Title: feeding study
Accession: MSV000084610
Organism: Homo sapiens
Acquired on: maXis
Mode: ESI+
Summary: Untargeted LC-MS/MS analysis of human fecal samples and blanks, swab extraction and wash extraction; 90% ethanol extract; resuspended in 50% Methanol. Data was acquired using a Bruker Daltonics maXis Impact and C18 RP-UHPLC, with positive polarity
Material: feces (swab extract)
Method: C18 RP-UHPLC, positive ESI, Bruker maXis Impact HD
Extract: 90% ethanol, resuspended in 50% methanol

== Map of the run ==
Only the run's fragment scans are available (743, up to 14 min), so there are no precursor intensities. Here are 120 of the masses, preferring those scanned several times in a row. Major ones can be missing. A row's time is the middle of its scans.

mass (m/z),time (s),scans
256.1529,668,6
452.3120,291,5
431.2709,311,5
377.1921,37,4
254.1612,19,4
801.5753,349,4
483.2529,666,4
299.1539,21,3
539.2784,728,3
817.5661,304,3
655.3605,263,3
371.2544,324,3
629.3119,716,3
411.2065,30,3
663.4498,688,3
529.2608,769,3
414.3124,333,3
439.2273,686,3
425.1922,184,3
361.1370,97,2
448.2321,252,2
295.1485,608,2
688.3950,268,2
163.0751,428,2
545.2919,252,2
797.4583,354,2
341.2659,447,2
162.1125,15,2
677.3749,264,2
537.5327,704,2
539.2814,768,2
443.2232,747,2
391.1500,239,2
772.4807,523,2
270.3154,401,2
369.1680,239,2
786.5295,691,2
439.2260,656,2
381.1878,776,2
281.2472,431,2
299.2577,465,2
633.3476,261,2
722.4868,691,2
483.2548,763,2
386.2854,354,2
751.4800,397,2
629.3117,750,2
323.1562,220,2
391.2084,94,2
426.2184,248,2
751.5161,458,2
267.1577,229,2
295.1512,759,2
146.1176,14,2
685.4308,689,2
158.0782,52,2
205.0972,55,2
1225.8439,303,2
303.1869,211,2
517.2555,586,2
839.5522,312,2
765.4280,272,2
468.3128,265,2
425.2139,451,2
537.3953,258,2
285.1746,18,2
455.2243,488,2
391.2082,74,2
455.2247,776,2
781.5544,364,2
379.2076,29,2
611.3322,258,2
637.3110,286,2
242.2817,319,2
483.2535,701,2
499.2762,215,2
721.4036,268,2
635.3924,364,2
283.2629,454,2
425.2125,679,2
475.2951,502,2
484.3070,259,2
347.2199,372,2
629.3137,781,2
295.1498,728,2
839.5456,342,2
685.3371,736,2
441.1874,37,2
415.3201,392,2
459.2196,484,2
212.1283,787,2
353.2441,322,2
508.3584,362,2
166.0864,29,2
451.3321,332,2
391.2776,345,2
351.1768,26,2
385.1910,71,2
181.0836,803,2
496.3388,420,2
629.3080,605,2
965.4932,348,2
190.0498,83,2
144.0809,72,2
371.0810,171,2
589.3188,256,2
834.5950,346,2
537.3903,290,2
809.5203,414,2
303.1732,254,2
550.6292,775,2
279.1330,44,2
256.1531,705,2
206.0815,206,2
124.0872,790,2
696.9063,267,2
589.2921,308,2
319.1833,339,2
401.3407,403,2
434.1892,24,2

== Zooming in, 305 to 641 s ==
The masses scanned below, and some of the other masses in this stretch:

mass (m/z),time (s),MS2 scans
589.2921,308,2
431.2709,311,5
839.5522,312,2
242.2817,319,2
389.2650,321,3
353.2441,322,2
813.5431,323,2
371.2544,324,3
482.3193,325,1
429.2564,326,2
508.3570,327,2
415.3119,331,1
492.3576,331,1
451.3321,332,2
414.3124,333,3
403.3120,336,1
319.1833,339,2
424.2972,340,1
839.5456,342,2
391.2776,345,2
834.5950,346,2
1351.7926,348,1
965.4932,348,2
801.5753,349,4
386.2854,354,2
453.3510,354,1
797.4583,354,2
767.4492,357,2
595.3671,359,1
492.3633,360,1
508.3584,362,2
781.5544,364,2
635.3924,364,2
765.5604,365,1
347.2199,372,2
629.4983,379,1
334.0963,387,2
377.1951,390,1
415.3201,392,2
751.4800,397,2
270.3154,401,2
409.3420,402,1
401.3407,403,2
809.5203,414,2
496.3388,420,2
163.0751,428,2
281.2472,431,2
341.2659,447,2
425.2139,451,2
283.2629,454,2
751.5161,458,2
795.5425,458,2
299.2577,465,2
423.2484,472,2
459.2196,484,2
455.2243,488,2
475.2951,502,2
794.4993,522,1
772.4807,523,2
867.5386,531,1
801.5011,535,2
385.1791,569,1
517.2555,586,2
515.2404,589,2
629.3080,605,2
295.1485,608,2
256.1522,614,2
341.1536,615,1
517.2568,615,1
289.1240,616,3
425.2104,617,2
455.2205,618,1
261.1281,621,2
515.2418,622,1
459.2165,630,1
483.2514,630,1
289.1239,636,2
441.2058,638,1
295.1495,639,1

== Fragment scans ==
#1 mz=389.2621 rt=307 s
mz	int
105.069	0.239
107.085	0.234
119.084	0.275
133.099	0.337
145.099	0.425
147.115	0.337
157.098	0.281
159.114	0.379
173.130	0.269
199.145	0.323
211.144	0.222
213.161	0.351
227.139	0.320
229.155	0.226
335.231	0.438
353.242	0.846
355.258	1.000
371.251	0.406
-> Losses from the precursor: H2O to 371.251, 2 H2O to 353.242, 3 H2O to 335.231. Candidate ion formulas, none certain: C19H37N2O6+ 0.16. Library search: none.

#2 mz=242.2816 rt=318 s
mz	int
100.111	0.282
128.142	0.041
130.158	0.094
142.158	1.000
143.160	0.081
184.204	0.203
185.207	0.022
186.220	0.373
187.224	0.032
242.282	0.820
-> Losses from the precursor: C4H8 to 186.220. By mass alone: 142.158 C9H20N+, 130.158 C8H20N+, 100.111 C6H14N+. Formula: undetermined. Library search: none.

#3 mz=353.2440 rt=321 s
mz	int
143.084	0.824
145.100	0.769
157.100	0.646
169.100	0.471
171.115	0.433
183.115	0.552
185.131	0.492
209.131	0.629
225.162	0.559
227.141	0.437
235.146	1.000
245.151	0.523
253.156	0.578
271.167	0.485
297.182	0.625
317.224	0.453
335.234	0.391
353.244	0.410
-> The ion is C24H33O2+. A better scan would help confirm this.

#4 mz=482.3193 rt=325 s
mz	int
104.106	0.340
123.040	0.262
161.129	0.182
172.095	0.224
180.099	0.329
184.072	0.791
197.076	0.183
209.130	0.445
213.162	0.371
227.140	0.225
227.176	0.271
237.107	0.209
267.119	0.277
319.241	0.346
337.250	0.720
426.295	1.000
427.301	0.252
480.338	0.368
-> By mass alone: 104.106 C5H14NO+. Formula: undetermined. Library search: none.

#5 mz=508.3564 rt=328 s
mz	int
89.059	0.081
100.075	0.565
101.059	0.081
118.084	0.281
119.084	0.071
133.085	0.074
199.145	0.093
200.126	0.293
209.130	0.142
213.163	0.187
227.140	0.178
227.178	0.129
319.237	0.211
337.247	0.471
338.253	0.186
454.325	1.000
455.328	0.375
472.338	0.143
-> Losses from the precursor: 2 H2O to 472.338, 3 H2O to 454.325. By mass alone: 89.059 C4H9O2+. Formula: undetermined. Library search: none.

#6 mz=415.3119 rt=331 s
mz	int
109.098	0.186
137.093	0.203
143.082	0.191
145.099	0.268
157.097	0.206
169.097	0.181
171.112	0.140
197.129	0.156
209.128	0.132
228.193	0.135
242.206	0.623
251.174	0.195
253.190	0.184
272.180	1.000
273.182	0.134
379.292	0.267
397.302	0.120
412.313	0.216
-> Losses from the precursor: H2O to 397.302, 2 H2O to 379.292. Formula: undetermined. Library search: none.

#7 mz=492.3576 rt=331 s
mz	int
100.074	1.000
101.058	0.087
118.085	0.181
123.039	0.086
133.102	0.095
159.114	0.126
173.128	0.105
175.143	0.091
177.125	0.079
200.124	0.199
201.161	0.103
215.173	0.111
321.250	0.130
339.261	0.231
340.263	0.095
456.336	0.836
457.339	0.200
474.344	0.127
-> Losses from the precursor: H2O to 474.344, 2 H2O to 456.336. By mass alone: 133.102 C10H13+. Formula: undetermined. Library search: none.

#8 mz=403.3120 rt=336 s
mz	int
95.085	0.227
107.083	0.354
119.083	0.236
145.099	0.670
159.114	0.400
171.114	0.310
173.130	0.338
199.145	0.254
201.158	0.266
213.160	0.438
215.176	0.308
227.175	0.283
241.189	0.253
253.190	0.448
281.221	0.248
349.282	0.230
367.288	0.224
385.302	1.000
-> Losses from the precursor: H2O to 385.302, 3 H2O to 349.282. Formula: undetermined. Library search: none.

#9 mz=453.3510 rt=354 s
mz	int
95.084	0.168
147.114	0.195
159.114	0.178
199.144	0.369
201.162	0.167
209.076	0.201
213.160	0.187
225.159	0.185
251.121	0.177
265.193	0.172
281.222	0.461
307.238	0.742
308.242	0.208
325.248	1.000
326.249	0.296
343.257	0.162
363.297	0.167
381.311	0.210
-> Formula: undetermined. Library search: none.

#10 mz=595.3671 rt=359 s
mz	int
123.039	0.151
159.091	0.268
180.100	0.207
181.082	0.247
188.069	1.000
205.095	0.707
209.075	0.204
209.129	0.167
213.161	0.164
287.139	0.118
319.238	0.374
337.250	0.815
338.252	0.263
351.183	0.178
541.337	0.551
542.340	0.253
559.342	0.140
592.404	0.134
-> Losses from the precursor: 3 H2O to 541.337. Formula: undetermined. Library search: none.

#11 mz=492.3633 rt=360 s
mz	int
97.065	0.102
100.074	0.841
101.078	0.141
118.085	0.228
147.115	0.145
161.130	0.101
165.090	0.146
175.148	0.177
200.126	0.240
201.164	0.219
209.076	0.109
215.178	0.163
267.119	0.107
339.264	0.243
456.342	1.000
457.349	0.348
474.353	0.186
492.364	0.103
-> Best ion formula, uncertain: C29H50NO5+. A better scan would help confirm this.

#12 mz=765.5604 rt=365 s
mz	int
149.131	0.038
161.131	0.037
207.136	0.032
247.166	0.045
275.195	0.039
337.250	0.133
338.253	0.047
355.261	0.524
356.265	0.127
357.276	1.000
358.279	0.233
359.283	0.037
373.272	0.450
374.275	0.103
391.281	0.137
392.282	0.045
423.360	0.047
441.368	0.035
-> Ion C48H77O7+, likely [M+H]+ of C48H76O7; structure open.
Annotated peaks:
423.360 C30H47O+
391.281 C24H39O4+
373.272 C24H37O3+
357.276 C24H37O2+
355.261 C24H35O2+
337.250 C24H33O+
Candidates, with the chance of each:
CC(CCC(=O)OC1CCC2(C)C(C1)CC(O)C1C2CCC2(C)C(C(C)CCC(=O)O)CCC12)C1CCC2C3C(=O)CC4CC(O)CCC4(C)C3CCC12C as [M+H]+: 0.20
CC(CCC(=O)O)C1CCC2C3C(O)CC4CC(OC(=O)CCC(C)C5CCC6C7C(O)CC8CC(O)CCC8(C)C7CC(O)C56C)CCC4(C)C3CCC12C as [M+H-H2O]+: 0.09
CC(CCC(=O)OC1CCC2(C)C(CCC3C2CC(O)C2(C)C(C(C)CCC(=O)O)CCC32)C1)C1CCC2C3CCC4CC(O)CCC4(C)C3CC(=O)C12C as [M+H]+: 0.04
CC(CCC(=O)O)C1CCC2C3C(O)CC4CC(OC(=O)CCC(C)C5CCC6C7CCC8CC(O)CCC8(C)C7CC(=O)C56C)CCC4(C)C3CCC12C as [M+H]+ (in silico): 0.03
other: 0.64

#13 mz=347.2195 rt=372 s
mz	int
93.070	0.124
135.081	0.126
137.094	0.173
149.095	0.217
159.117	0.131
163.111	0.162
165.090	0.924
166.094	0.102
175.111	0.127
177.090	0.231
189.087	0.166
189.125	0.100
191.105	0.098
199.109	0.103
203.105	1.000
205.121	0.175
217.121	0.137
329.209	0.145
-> Ion C21H31O4+, likely [M+H]+ of C21H30O4; structure open. A better scan would help confirm this.
Annotated peaks:
329.209 C21H29O3+ (loss of H2O)
217.121 C14H17O2+ (loss of C7H14O2)
205.121 C13H17O2+ (loss of C8H14O2)
203.105 C13H15O2+ (loss of C8H16O2)
191.105 C12H15O2+ (loss of C9H16O2)
177.090 C11H13O2+ (loss of C10H18O2)
175.111 C12H15O+ (loss of C9H16O3)
165.090 C10H13O2+ (loss of C11H18O2)
163.111 C11H15O+ (loss of C10H16O3)
159.117 C12H15+ (loss of C9H16O4)
149.095 C10H13O+ (loss of C11H18O3)
135.081 C9H11O+
93.070 C7H9+
Candidates for C21H30O4 [M+H]+, with the chance of each:
Cc1c(C)c2c(c(C)c1O)C=CC(C)(CCCC(C)CCC(=O)O)O2 (in silico): 0.12
other: 0.88

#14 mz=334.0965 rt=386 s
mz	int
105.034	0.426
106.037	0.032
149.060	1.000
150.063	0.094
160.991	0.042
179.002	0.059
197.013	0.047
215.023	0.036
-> Formula: undetermined. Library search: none.

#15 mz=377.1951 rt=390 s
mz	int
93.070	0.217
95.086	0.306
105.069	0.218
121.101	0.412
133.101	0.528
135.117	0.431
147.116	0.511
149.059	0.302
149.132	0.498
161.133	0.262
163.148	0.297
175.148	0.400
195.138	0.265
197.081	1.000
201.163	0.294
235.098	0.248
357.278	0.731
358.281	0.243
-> Ion C21H29O6+, likely [M+H]+ of C21H28O6; structure open.
Annotated peaks:
235.098 C13H15O4+ (loss of C8H14O2)
201.163 C15H21+ (loss of C6H8O6)
197.081 C10H13O4+ (loss of C11H16O2)
195.138 C12H19O2+ (loss of C9H10O4)
175.148 C13H19+
163.148 C12H19+
161.133 C12H17+
149.132 C11H17+
149.059 C9H9O2+
147.116 C11H15+
135.117 C10H15+
133.101 C10H13+
121.101 C9H13+
105.069 C8H9+
95.086 C7H11+
93.070 C7H9+

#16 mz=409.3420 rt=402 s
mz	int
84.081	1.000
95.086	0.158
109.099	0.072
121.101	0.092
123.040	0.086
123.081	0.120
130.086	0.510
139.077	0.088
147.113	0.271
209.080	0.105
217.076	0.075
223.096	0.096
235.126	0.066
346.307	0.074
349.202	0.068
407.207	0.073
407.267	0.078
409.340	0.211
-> Likely the lipid FA 18:2 amide of lysine (C24H44N2O3, [M+H]+).
Annotated peaks:
409.340 C24H45N2O3+ (precursor)
147.113 C6H15N2O2+
139.077 C8H11O2+
130.086 C6H12NO2+
121.101 C9H13+
95.086 C7H11+
84.081 C5H10N+

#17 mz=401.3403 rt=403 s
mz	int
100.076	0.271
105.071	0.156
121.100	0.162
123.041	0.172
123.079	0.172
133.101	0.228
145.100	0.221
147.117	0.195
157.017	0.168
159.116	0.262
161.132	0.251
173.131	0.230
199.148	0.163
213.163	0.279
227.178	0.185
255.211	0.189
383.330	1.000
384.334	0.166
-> The ion is C27H45O2+. Likely class: Steroids and steroid derivatives.
Annotated peaks:
383.330 C27H43O+ (loss of H2O)
255.211 C19H27+ (loss of C8H18O2)
227.178 C17H23+ (loss of C10H22O2)
213.163 C16H21+ (loss of C11H24O2)
199.148 C15H19+
173.131 C13H17+
161.132 C12H17+
159.116 C12H15+
147.117 C11H15+
145.100 C11H13+
133.101 C10H13+
121.100 C9H13+
105.071 C8H9+

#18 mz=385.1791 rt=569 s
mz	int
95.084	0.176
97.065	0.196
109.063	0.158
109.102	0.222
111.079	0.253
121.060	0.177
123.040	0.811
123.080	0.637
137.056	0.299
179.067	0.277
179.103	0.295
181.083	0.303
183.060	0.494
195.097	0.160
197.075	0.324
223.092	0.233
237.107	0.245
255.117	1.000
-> By mass alone: 109.102 C8H13+. Candidate ion formulas, none certain: C18H29N2O5S+ 0.11. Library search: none.

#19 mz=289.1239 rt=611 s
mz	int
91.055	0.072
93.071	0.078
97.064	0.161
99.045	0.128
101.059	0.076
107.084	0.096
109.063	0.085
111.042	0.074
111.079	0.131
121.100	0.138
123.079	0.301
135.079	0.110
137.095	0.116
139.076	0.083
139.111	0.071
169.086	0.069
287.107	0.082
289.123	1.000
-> By mass alone: 93.071 C7H9+, 91.055 C7H7+. Formula: undetermined. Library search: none.

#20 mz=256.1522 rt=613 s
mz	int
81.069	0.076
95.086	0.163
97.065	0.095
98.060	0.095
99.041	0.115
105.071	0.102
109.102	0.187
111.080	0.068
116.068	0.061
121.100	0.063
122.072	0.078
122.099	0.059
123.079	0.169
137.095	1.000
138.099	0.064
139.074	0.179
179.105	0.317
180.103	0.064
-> The ion is C13H22NO4+. Much of the strong signal is not assigned to this ion.

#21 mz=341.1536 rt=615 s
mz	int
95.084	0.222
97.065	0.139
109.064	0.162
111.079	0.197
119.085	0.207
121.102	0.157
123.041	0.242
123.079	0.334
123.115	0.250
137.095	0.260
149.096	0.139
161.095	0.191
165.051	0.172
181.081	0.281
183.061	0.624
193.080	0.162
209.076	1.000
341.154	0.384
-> Best ion formula, uncertain: C15H26NaO7+. A better scan would help confirm this.
Annotated peaks:
341.154 C15H26NaO7+ (precursor)
165.051 C7H10NaO3+ (loss of C8H16O4)
161.095 C9H14NaO+ (loss of C6H12O6)
149.096 C10H13O+
121.102 C9H13+
119.085 C9H11+
97.065 C6H9O+

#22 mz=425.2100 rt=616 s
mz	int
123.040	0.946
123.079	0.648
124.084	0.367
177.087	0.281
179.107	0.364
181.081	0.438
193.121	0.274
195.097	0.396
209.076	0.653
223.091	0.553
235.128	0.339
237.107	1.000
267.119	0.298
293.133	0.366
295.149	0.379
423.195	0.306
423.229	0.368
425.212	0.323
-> Best ion formula, uncertain: C20H34NaO8+. A better scan would help confirm this.

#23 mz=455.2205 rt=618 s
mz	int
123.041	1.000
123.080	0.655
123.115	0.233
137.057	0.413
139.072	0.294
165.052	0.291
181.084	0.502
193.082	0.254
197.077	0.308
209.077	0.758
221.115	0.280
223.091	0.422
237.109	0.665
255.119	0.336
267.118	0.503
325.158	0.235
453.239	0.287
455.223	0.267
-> Ion C21H36NaO9+, likely [M+Na]+ of C21H36O9; structure open. A better scan would help confirm this.
Annotated peaks:
455.223 C21H36NaO9+ (precursor)
255.119 C11H20NaO5+
237.109 C11H18NaO4+
221.115 C11H18NaO3+
197.077 C8H14NaO4+
165.052 C7H10NaO3+
139.072 C6H12NaO2+

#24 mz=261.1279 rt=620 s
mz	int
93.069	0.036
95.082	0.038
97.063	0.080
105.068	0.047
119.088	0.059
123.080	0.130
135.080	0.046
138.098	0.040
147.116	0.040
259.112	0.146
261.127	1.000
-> The ion is C19H17O+. A better scan would help confirm this.

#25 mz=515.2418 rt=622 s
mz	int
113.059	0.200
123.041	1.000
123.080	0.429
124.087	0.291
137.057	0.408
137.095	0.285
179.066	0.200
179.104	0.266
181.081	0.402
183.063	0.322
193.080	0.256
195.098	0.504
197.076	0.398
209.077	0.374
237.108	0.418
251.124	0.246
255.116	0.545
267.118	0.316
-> Best ion formula, uncertain: C21H35N6O9+. This spectrum alone may not be enough to confirm it.
Annotated peaks:
197.076 C5H13N2O6+
181.081 C5H13N2O5+
124.087 C6H10N3+

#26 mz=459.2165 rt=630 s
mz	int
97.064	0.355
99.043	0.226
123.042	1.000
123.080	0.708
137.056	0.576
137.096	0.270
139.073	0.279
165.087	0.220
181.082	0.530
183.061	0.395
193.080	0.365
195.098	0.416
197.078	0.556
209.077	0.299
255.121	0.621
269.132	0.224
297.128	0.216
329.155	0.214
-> Probably not a sample metabolite as such: magnesium adduct ion, MgC16H38N3O8Cl+.

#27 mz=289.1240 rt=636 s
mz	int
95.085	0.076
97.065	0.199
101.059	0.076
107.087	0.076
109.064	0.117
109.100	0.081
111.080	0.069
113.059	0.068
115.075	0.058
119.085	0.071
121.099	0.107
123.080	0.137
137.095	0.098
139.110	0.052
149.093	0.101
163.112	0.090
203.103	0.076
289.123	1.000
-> Formula: undetermined. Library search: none.

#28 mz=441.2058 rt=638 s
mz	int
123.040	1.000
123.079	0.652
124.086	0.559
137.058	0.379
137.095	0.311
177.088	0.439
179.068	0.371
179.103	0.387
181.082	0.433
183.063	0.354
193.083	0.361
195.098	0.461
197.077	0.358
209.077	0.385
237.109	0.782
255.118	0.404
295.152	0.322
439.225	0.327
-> Best ion formula, uncertain: C20H34NaO9+. A better scan would help confirm this.
Annotated peaks:
295.152 C14H24NaO5+ (loss of C6H10O4)
255.118 C11H20NaO5+ (loss of C9H14O4)
237.109 C11H18NaO4+
197.077 C8H14NaO4+
195.098 C9H16NaO3+
193.083 C9H14NaO3+
183.063 C7H12NaO4+
179.103 C9H16NaO2+
179.068 C8H12NaO3+
177.088 C9H14NaO2+
137.095 C7H14NaO+

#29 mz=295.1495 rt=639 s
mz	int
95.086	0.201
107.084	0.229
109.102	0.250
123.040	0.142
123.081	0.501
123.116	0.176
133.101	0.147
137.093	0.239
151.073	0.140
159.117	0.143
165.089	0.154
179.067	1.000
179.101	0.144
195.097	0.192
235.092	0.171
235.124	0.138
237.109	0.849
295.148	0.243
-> Best ion formula, uncertain: C14H24NaO5+. A better scan would help confirm this.
Annotated peaks:
237.109 C11H18NaO4+ (loss of C3H6O)
235.092 C11H16NaO4+ (loss of C3H8O)
179.067 C8H12NaO3+ (loss of C6H12O2)
165.089 C8H14NaO2+ (loss of C6H10O3)
159.117 C12H15+
151.073 C7H12NaO2+ (loss of C7H12O3)
137.093 C7H14NaO+ (loss of C7H10O4)
133.101 C10H13+
109.102 C8H13+ (loss of C6H11NaO5)
95.086 C7H11+

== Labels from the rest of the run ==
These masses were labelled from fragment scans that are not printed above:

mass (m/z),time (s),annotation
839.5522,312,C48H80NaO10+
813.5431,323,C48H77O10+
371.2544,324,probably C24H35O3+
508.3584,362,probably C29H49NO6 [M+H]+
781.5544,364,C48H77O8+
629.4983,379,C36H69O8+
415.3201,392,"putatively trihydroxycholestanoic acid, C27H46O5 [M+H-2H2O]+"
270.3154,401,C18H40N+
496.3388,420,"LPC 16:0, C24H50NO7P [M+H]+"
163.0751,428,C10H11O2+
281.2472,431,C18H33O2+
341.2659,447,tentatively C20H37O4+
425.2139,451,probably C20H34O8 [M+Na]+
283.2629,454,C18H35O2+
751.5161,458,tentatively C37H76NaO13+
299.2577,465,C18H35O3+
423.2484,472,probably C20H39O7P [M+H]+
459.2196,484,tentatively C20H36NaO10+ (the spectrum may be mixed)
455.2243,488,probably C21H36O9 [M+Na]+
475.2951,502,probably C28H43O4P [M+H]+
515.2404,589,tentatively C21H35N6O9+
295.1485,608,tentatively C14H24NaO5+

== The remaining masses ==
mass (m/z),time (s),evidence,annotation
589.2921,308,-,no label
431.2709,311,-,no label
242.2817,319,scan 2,no label
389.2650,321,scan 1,no label
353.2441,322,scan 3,probably C24H33O2+
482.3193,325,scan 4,no label
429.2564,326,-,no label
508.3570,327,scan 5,no label
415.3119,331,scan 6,no label
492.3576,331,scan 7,no label
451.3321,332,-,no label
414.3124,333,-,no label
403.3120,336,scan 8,no label
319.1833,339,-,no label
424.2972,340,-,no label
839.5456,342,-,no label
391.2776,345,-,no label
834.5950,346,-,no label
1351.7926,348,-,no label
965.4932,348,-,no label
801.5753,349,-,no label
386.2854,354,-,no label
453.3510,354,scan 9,no label
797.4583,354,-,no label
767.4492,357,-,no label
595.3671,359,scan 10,no label
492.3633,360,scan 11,tentatively C29H50NO5+
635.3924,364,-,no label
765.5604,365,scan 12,probably C48H76O7 [M+H]+
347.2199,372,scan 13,probably C21H30O4 [M+H]+
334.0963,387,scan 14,no label
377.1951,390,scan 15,probably C21H28O6 [M+H]+
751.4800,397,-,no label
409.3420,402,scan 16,"likely FA 18:2 amide of lysine, C24H44N2O3 [M+H]+"
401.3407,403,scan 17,C27H45O2+
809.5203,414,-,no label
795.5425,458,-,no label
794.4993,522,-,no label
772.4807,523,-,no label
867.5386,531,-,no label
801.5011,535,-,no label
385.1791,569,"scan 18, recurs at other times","no label (perhaps background, or a peak's tail)"
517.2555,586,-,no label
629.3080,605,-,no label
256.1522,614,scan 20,probably C13H22NO4+ (the spectrum may be mixed)
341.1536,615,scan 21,tentatively C15H26NaO7+
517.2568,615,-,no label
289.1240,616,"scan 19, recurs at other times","no label (perhaps background, or a peak's tail)"
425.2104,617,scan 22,tentatively C20H34NaO8+
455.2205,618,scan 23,probably C21H36O9 [M+Na]+
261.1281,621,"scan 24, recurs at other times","probably C19H17O+ (perhaps background, or a peak's tail)"
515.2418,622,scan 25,tentatively C21H35N6O9+
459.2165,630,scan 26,probably a magnesium adduct ion
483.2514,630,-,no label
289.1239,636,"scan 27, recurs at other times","no label (perhaps background, or a peak's tail)"
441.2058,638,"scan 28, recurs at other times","tentatively C20H34NaO9+ (perhaps background, or a peak's tail)"
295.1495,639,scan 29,tentatively C14H24NaO5+